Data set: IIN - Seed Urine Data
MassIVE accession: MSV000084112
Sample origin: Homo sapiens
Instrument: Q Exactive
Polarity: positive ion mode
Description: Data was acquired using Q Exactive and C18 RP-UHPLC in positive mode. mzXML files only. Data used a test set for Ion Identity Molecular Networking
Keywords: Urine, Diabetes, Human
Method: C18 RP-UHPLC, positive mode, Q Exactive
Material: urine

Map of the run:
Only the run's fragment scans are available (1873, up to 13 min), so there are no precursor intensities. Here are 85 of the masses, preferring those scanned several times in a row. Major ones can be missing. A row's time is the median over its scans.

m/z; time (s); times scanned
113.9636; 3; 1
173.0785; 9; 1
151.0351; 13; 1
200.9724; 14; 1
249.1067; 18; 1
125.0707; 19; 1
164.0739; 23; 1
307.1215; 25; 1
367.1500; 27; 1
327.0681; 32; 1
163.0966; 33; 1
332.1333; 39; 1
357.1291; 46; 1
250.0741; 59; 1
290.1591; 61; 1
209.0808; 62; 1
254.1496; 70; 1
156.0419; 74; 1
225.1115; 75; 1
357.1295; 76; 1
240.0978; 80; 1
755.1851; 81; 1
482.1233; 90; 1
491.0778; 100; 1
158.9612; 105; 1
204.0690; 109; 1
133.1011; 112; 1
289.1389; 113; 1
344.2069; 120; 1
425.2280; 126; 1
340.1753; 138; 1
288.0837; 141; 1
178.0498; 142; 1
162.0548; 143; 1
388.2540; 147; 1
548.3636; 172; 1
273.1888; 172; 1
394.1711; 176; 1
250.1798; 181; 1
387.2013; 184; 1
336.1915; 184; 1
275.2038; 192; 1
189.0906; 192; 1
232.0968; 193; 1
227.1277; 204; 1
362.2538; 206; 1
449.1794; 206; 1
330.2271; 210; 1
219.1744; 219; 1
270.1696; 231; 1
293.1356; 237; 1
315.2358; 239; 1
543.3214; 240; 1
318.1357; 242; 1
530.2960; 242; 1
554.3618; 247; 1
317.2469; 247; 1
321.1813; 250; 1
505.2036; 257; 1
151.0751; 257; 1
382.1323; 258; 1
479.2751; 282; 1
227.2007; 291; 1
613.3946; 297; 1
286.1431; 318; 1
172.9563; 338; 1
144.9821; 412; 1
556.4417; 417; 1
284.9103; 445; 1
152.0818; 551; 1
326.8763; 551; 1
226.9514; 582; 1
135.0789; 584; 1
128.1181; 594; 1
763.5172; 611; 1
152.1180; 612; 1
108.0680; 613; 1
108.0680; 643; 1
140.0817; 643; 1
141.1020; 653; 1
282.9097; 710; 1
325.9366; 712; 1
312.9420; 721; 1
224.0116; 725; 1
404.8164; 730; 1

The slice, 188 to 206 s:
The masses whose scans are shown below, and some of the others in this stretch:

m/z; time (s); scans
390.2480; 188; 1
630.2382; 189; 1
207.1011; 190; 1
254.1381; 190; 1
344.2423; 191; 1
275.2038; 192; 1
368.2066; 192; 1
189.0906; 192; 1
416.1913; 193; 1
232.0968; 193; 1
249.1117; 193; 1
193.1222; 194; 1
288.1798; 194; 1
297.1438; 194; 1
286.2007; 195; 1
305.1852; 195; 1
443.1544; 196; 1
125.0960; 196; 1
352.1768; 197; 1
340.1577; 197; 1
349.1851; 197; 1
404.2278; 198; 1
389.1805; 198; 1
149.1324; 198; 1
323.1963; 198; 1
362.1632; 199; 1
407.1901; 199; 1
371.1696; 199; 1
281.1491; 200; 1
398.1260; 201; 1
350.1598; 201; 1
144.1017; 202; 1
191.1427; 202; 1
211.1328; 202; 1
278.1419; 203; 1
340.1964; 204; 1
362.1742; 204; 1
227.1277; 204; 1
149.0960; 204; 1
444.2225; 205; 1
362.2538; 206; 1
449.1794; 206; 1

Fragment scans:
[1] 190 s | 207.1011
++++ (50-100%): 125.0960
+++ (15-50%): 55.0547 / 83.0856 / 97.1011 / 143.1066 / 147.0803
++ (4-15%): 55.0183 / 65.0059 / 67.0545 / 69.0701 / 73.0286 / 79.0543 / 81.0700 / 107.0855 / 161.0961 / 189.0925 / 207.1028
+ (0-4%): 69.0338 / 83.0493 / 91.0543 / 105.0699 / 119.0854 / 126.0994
Composition C12H15O3+; not identified further. Estimated probability 0.91.
Fragment ions:
m/z 55.0183 C3H3O+
m/z 55.0547 C4H7+
m/z 67.0545 C5H7+
m/z 69.0701 C5H9+
m/z 73.0286 C3H5O2+
m/z 79.0543 C6H7+
m/z 81.0700 C6H9+
m/z 83.0856 C6H11+
m/z 107.0855 C8H11+
m/z 125.0960 C8H13O+ loss of C4H2O2
m/z 147.0803 C10H11O+ loss of C2H4O2
m/z 161.0961 C11H13O+ loss of CH2O2
m/z 207.1028 C12H15O3+ (precursor)

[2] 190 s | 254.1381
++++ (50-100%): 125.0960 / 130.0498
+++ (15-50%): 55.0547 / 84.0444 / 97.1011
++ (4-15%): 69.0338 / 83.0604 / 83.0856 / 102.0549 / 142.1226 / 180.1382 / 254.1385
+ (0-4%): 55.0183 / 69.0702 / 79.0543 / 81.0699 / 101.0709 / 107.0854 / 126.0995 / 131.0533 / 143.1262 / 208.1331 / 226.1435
Composition C13H20NO4+; not identified further. Estimated probability 0.99. Class: Carboxylic acids and derivatives.
Fragment ions:
m/z 55.0547 C4H7+
m/z 69.0338 C4H5O+
m/z 83.0856 C6H11+
m/z 84.0444 C4H6NO+
m/z 97.1011 C7H13+
m/z 102.0549 C4H8NO2+
m/z 125.0960 C8H13O+
m/z 130.0498 C5H8NO3+
m/z 142.1226 C8H16NO+
m/z 180.1382 C11H18NO+ loss of C2H2O3
m/z 254.1385 C13H20NO4+ (precursor)

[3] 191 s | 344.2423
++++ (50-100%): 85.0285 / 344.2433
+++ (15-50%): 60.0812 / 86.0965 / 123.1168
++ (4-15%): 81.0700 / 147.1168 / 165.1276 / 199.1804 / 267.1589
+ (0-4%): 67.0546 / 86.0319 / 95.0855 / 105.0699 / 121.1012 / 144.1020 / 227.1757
CAR 11:1;O, C18H33NO5, [M+H]+; acylcarnitine by its class-specific fragments.
Fragment ions:
m/z 60.0812 C3H10N+
m/z 81.0700 C6H9+
m/z 85.0285 C4H5O2+
m/z 86.0965 C5H12N+
m/z 123.1168 C9H15+
m/z 147.1168 C11H15+
m/z 165.1276 C11H17O+
m/z 267.1589 C15H23O4+
m/z 344.2433 C18H34NO5+ (precursor)

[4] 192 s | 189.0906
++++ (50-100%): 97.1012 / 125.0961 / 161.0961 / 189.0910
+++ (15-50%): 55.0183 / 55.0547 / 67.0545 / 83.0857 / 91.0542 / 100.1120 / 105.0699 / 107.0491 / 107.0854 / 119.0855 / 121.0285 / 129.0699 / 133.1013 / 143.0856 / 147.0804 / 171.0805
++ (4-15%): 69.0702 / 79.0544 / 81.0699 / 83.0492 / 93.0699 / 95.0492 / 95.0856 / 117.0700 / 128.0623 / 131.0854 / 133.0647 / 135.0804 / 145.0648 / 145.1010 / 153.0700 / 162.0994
Composition C12H13O2+; not identified further. Estimated probability 0.99.
Fragment ions:
m/z 55.0183 C3H3O+
m/z 55.0547 C4H7+
m/z 67.0545 C5H7+
m/z 69.0702 C5H9+
m/z 79.0544 C6H7+
m/z 81.0699 C6H9+
m/z 83.0492 C5H7O+
m/z 91.0542 C7H7+ loss of C5H6O2
m/z 93.0699 C7H9+ loss of C5H4O2
m/z 95.0492 C6H7O+ loss of C6H6O
m/z 105.0699 C8H9+ loss of C4H4O2
m/z 107.0491 C7H7O+ loss of C5H6O
m/z 107.0854 C8H11+ loss of C4H2O2
m/z 117.0700 C9H9+ loss of C3H4O2
m/z 119.0855 C9H11+ loss of C3H2O2
m/z 121.0285 C7H5O2+ loss of C5H8
m/z 128.0623 C10H8+•
m/z 129.0699 C10H9+ loss of C2H4O2
m/z 131.0854 C10H11+ loss of C2H2O2
m/z 133.0647 C9H9O+ loss of C3H4O
m/z 133.1013 C10H13+ loss of C2O2
m/z 135.0804 C9H11O+ loss of C3H2O
m/z 143.0856 C11H11+ loss of CH2O2
m/z 145.0648 C10H9O+ loss of C2H4O
m/z 145.1010 C11H13+ loss of CO2
m/z 147.0804 C10H11O+ loss of C2H2O
m/z 153.0700 C12H9+ loss of 2 H2O
m/z 161.0961 C11H13O+ loss of CO
m/z 171.0805 C12H11O+ loss of H2O
m/z 189.0910 C12H13O2+ (precursor)

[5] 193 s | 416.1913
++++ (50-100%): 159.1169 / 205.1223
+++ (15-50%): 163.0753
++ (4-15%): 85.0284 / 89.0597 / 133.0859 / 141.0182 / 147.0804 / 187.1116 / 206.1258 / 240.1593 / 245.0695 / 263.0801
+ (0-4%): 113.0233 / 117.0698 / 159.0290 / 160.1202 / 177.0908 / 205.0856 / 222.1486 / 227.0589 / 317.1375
Likely formula C19H26O9 ([M+NH4]+, ion C19H30NO9+). Estimated probability 0.98.
Fragment ions:
m/z 85.0284 C4H5O2+
m/z 89.0597 C4H9O2+
m/z 133.0859 C6H13O3+
m/z 141.0182 C6H5O4+
m/z 147.0804 C10H11O+
m/z 159.1169 C12H15+
m/z 163.0753 C10H11O2+
m/z 187.1116 C13H15O+
m/z 205.1223 C13H17O2+
m/z 240.1593 C13H22NO3+

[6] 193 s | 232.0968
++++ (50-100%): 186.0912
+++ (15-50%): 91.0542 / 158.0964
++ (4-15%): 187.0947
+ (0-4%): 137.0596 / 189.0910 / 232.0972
Likely formula C13H13NO3 ([M+H]+, ion C13H14NO3+). Estimated probability 0.89.
Fragment ions:
m/z 91.0542 C7H7+
m/z 158.0964 C11H12N+ loss of C2H2O3
m/z 186.0912 C12H12NO+ loss of CH2O2
m/z 232.0972 C13H14NO3+ (precursor)

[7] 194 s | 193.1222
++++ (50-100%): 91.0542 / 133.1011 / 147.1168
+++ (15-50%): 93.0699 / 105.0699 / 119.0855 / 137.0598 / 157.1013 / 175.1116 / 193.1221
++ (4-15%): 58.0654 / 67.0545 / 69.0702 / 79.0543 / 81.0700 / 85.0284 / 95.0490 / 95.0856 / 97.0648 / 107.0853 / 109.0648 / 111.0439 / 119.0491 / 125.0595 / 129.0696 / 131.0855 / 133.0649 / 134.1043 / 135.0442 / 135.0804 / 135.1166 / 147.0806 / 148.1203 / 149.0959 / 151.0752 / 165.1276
Composition C12H17O2+; not identified further. Estimated probability 1.00.
Fragment ions:
m/z 67.0545 C5H7+
m/z 69.0702 C5H9+
m/z 79.0543 C6H7+
m/z 81.0700 C6H9+
m/z 85.0284 C4H5O2+
m/z 91.0542 C7H7+
m/z 93.0699 C7H9+
m/z 95.0490 C6H7O+ loss of C6H10O
m/z 95.0856 C7H11+ loss of C5H6O2
m/z 97.0648 C6H9O+ loss of C6H8O
m/z 105.0699 C8H9+ loss of C4H8O2
m/z 107.0853 C8H11+ loss of C4H6O2
m/z 109.0648 C7H9O+ loss of C5H8O
m/z 111.0439 C6H7O2+ loss of C6H10
m/z 119.0491 C8H7O+ loss of C4H10O
m/z 119.0855 C9H11+ loss of C3H6O2
m/z 125.0595 C7H9O2+ loss of C5H8
m/z 129.0696 C10H9+
m/z 131.0855 C10H11+ loss of C2H6O2
m/z 133.0649 C9H9O+ loss of C3H8O
m/z 133.1011 C10H13+ loss of C2H4O2
m/z 135.0442 C8H7O2+ loss of C4H10
m/z 135.0804 C9H11O+ loss of C3H6O
m/z 135.1166 C10H15+ loss of C2H2O2
m/z 137.0598 C8H9O2+ loss of C4H8
m/z 147.0806 C10H11O+ loss of C2H6O
m/z 147.1168 C11H15+ loss of CH2O2
m/z 149.0959 C10H13O+ loss of C2H4O
m/z 151.0752 C9H11O2+ loss of C3H6
m/z 157.1013 C12H13+ loss of 2 H2O
m/z 165.1276 C11H17O+ loss of CO
m/z 175.1116 C12H15O+ loss of H2O
m/z 193.1221 C12H17O2+ (precursor)

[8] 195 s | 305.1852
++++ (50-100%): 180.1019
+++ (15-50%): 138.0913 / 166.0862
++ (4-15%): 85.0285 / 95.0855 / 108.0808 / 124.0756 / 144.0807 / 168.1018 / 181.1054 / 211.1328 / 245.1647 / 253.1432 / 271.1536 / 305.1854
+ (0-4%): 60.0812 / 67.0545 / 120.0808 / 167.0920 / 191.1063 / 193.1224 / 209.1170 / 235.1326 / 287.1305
Composition C17H25N2O3+; not identified further. Estimated probability 0.98.
Fragment ions:
m/z 85.0285 C4H5O2+
m/z 95.0855 C7H11+
m/z 108.0808 C7H10N+
m/z 124.0756 C7H10NO+
m/z 138.0913 C8H12NO+
m/z 144.0807 C10H10N+
m/z 166.0862 C9H12NO2+
m/z 168.1018 C9H14NO2+
m/z 180.1019 C10H14NO2+
m/z 211.1328 C12H19O3+ loss of C5H6N2
m/z 245.1647 C15H21N2O+ loss of C2H4O2
m/z 305.1854 C17H25N2O3+ (precursor)

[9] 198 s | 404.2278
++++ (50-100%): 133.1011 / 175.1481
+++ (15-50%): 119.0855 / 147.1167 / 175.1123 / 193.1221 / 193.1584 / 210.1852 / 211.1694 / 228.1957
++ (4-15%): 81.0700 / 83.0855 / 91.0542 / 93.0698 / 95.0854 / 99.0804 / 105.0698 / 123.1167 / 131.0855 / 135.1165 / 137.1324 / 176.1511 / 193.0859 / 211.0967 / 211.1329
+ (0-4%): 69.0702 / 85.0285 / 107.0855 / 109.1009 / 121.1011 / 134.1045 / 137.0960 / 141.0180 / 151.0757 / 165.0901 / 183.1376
Composition C19H34NO8+; not identified further. Estimated probability 1.00.
Fragment ions:
m/z 81.0700 C6H9+
m/z 83.0855 C6H11+
m/z 91.0542 C7H7+
m/z 93.0698 C7H9+
m/z 95.0854 C7H11+
m/z 99.0804 C6H11O+
m/z 105.0698 C8H9+
m/z 119.0855 C9H11+
m/z 123.1167 C9H15+
m/z 131.0855 C10H11+
m/z 133.1011 C10H13+
m/z 135.1165 C10H15+
m/z 137.1324 C10H17+
m/z 147.1167 C11H15+
m/z 175.1123 C12H15O+
m/z 175.1481 C13H19+
m/z 193.0859 C11H13O3+
m/z 193.1221 C12H17O2+
m/z 193.1584 C13H21O+
m/z 210.1852 C13H24NO+
m/z 211.0967 C11H15O4+
m/z 211.1329 C12H19O3+
m/z 211.1694 C13H23O2+
m/z 228.1957 C13H26NO2+

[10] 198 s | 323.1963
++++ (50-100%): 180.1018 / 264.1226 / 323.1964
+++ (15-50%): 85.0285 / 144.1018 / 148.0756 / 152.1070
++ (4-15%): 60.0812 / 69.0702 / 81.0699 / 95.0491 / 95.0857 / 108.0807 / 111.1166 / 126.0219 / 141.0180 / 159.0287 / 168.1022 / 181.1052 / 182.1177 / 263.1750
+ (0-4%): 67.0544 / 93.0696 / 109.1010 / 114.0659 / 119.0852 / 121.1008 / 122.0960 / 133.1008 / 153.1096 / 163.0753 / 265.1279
Likely formula C17H26N2O4 ([M+H]+, ion C17H27N2O4+). Estimated probability 0.79.
Candidates for C17H26N2O4 [M+H]+, with the chance of each:
CCCCc1ccc(C(=O)OC(CC(=O)[O-])C[N+](C)(C)C)nc1 (in silico) (0.17)
not listed (0.83)
Fragment ions:
m/z 60.0812 C3H10N+
m/z 69.0702 C5H9+
m/z 81.0699 C6H9+
m/z 85.0285 C4H5O2+
m/z 95.0491 C6H7O+
m/z 95.0857 C7H11+
m/z 108.0807 C7H10N+
m/z 111.1166 C8H15+
m/z 141.0180 C6H5O4+
m/z 144.1018 C7H14NO2+
m/z 148.0756 C9H10NO+
m/z 152.1070 C9H14NO+
m/z 168.1022 C9H14NO2+
m/z 180.1018 C10H14NO2+
m/z 182.1177 C10H16NO2+
m/z 263.1750 C15H23N2O2+ loss of C2H4O2
m/z 264.1226 C14H18NO4+ loss of C3H9N
m/z 323.1964 C17H27N2O4+ (precursor)

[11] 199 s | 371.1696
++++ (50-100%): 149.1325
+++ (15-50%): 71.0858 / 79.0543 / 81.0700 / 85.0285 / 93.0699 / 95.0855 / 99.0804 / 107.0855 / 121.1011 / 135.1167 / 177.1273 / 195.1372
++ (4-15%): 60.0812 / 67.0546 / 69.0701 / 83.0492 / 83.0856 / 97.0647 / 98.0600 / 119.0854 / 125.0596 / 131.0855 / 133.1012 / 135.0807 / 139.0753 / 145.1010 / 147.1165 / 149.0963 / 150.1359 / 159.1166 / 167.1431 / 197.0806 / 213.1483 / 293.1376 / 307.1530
Composition C18H27O8+; not identified further. This ion alone may not settle the call. Estimated probability 0.95.
Fragment ions:
m/z 67.0546 C5H7+
m/z 69.0701 C5H9+
m/z 71.0858 C5H11+
m/z 79.0543 C6H7+
m/z 81.0700 C6H9+
m/z 83.0492 C5H7O+
m/z 83.0856 C6H11+
m/z 85.0285 C4H5O2+
m/z 93.0699 C7H9+
m/z 95.0855 C7H11+
m/z 97.0647 C6H9O+
m/z 99.0804 C6H11O+
m/z 107.0855 C8H11+
m/z 119.0854 C9H11+
m/z 121.1011 C9H13+
m/z 125.0596 C7H9O2+
m/z 131.0855 C10H11+
m/z 133.1012 C10H13+
m/z 135.0807 C9H11O+
m/z 135.1167 C10H15+
m/z 139.0753 C8H11O2+
m/z 145.1010 C11H13+
m/z 147.1165 C11H15+
m/z 149.0963 C10H13O+
m/z 149.1325 C11H17+
m/z 159.1166 C12H15+
m/z 167.1431 C11H19O+
m/z 177.1273 C12H17O+
m/z 195.1372 C12H19O2+
m/z 197.0806 C10H13O4+
m/z 213.1483 C12H21O3+
m/z 293.1376 C16H21O5+ loss of C2H6O3
m/z 307.1530 C17H23O5+ loss of CH2O2 + H2O

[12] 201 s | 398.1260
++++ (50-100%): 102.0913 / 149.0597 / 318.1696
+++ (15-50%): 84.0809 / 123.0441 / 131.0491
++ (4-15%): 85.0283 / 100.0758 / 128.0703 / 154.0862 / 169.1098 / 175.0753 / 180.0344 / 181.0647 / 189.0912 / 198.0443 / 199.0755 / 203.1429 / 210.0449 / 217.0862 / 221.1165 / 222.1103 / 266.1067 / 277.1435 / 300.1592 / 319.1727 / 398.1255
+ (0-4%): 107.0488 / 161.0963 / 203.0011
Best ion formula, uncertain: C18H24NO7S+. Estimated probability 0.72.
Fragment ions:
m/z 84.0809 C5H10N+
m/z 85.0283 C4H5O2+
m/z 100.0758 C5H10NO+
m/z 102.0913 C5H12NO+
m/z 123.0441 C7H7O2+
m/z 128.0703 C6H10NO2+
m/z 131.0491 C9H7O+
m/z 149.0597 C9H9O2+
m/z 154.0862 C8H12NO2+
m/z 175.0753 C11H11O2+
m/z 181.0647 C13H9O+
m/z 189.0912 C12H13O2+
m/z 199.0755 C13H11O2+
m/z 203.1429 C14H19O+
m/z 217.0862 C13H13O3+
m/z 221.1165 C13H17O3+
m/z 266.1067 C10H20NO5S+
m/z 277.1435 C16H21O4+
m/z 300.1592 C18H22NO3+ loss of H2O4S
m/z 318.1696 C18H24NO4+ loss of SO3
m/z 398.1255 C18H24NO7S+ (precursor)

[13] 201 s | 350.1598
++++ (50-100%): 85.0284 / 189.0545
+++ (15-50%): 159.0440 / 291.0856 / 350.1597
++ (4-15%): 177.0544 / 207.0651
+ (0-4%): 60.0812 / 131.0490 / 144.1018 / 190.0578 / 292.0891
Composition C18H24NO6+; not identified further. Estimated probability 0.92.
Fragment ions:
m/z 85.0284 C4H5O2+
m/z 159.0440 C10H7O2+
m/z 177.0544 C10H9O3+
m/z 189.0545 C11H9O3+
m/z 207.0651 C11H11O4+
m/z 291.0856 C15H15O6+ loss of C3H9N
m/z 350.1597 C18H24NO6+ (precursor)

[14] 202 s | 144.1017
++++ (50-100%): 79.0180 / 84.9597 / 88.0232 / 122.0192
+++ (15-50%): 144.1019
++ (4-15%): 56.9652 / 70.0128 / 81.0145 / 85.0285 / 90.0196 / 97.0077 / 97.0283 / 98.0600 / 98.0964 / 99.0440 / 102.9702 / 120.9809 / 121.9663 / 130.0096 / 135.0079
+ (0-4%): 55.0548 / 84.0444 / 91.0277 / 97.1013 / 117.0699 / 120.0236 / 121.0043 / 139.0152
Best ion formula, uncertain: C7H14NO2+. Much of the strong signal is not assigned to this ion.

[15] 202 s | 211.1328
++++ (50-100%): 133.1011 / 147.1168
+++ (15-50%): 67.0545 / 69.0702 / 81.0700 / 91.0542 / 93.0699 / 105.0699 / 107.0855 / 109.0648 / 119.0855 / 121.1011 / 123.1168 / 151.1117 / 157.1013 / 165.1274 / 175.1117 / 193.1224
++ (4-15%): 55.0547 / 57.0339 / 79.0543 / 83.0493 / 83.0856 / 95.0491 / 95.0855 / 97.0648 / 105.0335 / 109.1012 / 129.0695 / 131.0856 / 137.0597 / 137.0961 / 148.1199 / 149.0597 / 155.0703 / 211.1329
Composition C12H19O3+; not identified further. Estimated probability 1.00.
Fragment ions:
m/z 55.0547 C4H7+
m/z 57.0339 C3H5O+
m/z 67.0545 C5H7+
m/z 69.0702 C5H9+
m/z 79.0543 C6H7+
m/z 81.0700 C6H9+
m/z 83.0493 C5H7O+
m/z 83.0856 C6H11+
m/z 91.0542 C7H7+
m/z 93.0699 C7H9+
m/z 95.0491 C6H7O+
m/z 95.0855 C7H11+
m/z 97.0648 C6H9O+
m/z 105.0335 C7H5O+
m/z 105.0699 C8H9+
m/z 107.0855 C8H11+
m/z 109.0648 C7H9O+
m/z 109.1012 C8H13+
m/z 119.0855 C9H11+ loss of C3H8O3
m/z 121.1011 C9H13+ loss of C3H6O3
m/z 123.1168 C9H15+ loss of C3H4O3
m/z 129.0695 C10H9+
m/z 131.0856 C10H11+
m/z 133.1011 C10H13+ loss of C2H6O3
m/z 137.0597 C8H9O2+ loss of C4H10O
m/z 137.0961 C9H13O+ loss of C3H6O2
m/z 147.1168 C11H15+ loss of CH2O2 + H2O
m/z 149.0597 C9H9O2+
m/z 151.1117 C10H15O+ loss of C2H4O2
m/z 155.0703 C8H11O3+ loss of C4H8
m/z 157.1013 C12H13+ loss of 3 H2O
m/z 165.1274 C11H17O+ loss of CH2O2
m/z 175.1117 C12H15O+ loss of 2 H2O
m/z 193.1224 C12H17O2+ loss of H2O
m/z 211.1329 C12H19O3+ (precursor)

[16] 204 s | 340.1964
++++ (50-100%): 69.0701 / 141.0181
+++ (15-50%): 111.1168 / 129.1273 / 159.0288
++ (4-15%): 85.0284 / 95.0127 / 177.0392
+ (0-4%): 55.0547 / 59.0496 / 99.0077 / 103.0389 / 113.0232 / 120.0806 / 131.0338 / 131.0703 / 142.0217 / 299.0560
Likely formula C14H26O8 ([M+NH4]+, ion C14H30NO8+). Estimated probability 0.99.
Fragment ions:
m/z 69.0701 C5H9+
m/z 85.0284 C4H5O2+
m/z 95.0127 C5H3O2+
m/z 111.1168 C8H15+
m/z 129.1273 C8H17O+
m/z 141.0181 C6H5O4+
m/z 159.0288 C6H7O5+
m/z 177.0392 C6H9O6+

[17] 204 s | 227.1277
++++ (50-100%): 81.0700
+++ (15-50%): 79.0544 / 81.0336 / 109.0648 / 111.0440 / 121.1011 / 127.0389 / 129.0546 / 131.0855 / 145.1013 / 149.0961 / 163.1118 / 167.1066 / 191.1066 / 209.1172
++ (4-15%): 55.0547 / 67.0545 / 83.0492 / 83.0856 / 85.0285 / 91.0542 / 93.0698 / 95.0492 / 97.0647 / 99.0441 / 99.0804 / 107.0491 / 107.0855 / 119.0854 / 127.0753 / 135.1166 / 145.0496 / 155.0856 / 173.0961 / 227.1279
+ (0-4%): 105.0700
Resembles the [M+H-H2O]+ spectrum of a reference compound (CC(=O)CCCCC(=O)CCCCC(=O)O, m/z 211.1329); the precursor differs by +O. That gives C12H19O4+. The link is tentative.
Fragment ions:
m/z 55.0547 C4H7+
m/z 67.0545 C5H7+
m/z 79.0544 C6H7+
m/z 81.0336 C5H5O+
m/z 81.0700 C6H9+
m/z 83.0492 C5H7O+
m/z 91.0542 C7H7+
m/z 93.0698 C7H9+
m/z 95.0492 C6H7O+
m/z 97.0647 C6H9O+
m/z 99.0441 C5H7O2+
m/z 99.0804 C6H11O+
m/z 105.0700 C8H9+
m/z 107.0491 C7H7O+
m/z 107.0855 C8H11+
m/z 109.0648 C7H9O+
m/z 111.0440 C6H7O2+
m/z 119.0854 C9H11+
m/z 121.1011 C9H13+
m/z 127.0389 C6H7O3+
m/z 127.0753 C7H11O2+
m/z 129.0546 C6H9O3+ loss of C6H10O
m/z 131.0855 C10H11+
m/z 145.0496 C6H9O4+ loss of C6H10
m/z 149.0961 C10H13O+ loss of C2H6O3
m/z 163.1118 C11H15O+ loss of CH2O2 + H2O
m/z 167.1066 C10H15O2+ loss of C2H4O2
m/z 173.0961 C12H13O+ loss of 3 H2O
m/z 191.1066 C12H15O2+ loss of 2 H2O
m/z 209.1172 C12H17O3+ loss of H2O
m/z 227.1279 C12H19O4+ (precursor)

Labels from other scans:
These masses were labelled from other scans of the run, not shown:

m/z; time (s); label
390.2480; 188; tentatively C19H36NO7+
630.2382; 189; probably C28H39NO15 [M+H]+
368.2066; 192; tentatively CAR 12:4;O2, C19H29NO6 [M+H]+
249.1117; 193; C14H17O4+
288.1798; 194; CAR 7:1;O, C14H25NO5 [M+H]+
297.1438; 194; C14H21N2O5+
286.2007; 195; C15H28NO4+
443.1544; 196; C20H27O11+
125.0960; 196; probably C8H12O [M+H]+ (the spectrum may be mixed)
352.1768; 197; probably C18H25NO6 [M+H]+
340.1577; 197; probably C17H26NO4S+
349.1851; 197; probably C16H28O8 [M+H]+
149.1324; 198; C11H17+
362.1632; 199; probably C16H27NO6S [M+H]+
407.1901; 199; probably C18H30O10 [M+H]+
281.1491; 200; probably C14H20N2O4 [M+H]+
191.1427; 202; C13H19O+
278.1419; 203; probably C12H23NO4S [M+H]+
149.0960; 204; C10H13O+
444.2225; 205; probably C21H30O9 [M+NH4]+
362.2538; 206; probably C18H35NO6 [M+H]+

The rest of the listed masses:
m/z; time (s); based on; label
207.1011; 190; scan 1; C12H15O3+
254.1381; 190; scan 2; C13H20NO4+
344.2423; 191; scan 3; CAR 11:1;O, C18H33NO5 [M+H]+
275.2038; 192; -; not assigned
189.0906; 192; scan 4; C12H13O2+
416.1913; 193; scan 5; probably C19H26O9 [M+NH4]+
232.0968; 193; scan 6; probably C13H13NO3 [M+H]+
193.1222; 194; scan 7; C12H17O2+
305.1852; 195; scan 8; C17H25N2O3+
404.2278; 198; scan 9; C19H34NO8+
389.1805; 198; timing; probably [M+H-H2O]+ of the molecule that gives 407.1901 (C18H30O10)
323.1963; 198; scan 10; probably C17H26N2O4 [M+H]+
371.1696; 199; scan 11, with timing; probably [M+H-2H2O]+ of the molecule that gives 407.1901 (C18H30O10)
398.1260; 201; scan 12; tentatively C18H24NO7S+
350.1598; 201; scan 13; C18H24NO6+
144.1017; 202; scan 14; tentatively C7H14NO2+ (the spectrum may be mixed)
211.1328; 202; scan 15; C12H19O3+
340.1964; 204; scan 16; probably C14H26O8 [M+NH4]+
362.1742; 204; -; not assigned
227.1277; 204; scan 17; C12H19O4+
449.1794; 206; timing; probably [M+Na]+ of the molecule that gives 444.2225 (C21H30O9)

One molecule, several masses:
- At 199 s, 3 masses probably come from one molecule, C18H30O10: 407.1901 [M+H]+, 389.1805 [M+H-H2O]+ and 371.1696 [M+H-2H2O]+.
- At 205 s, 2 masses probably come from one molecule, C21H30O9: 444.2225 [M+NH4]+ and 449.1794 [M+Na]+.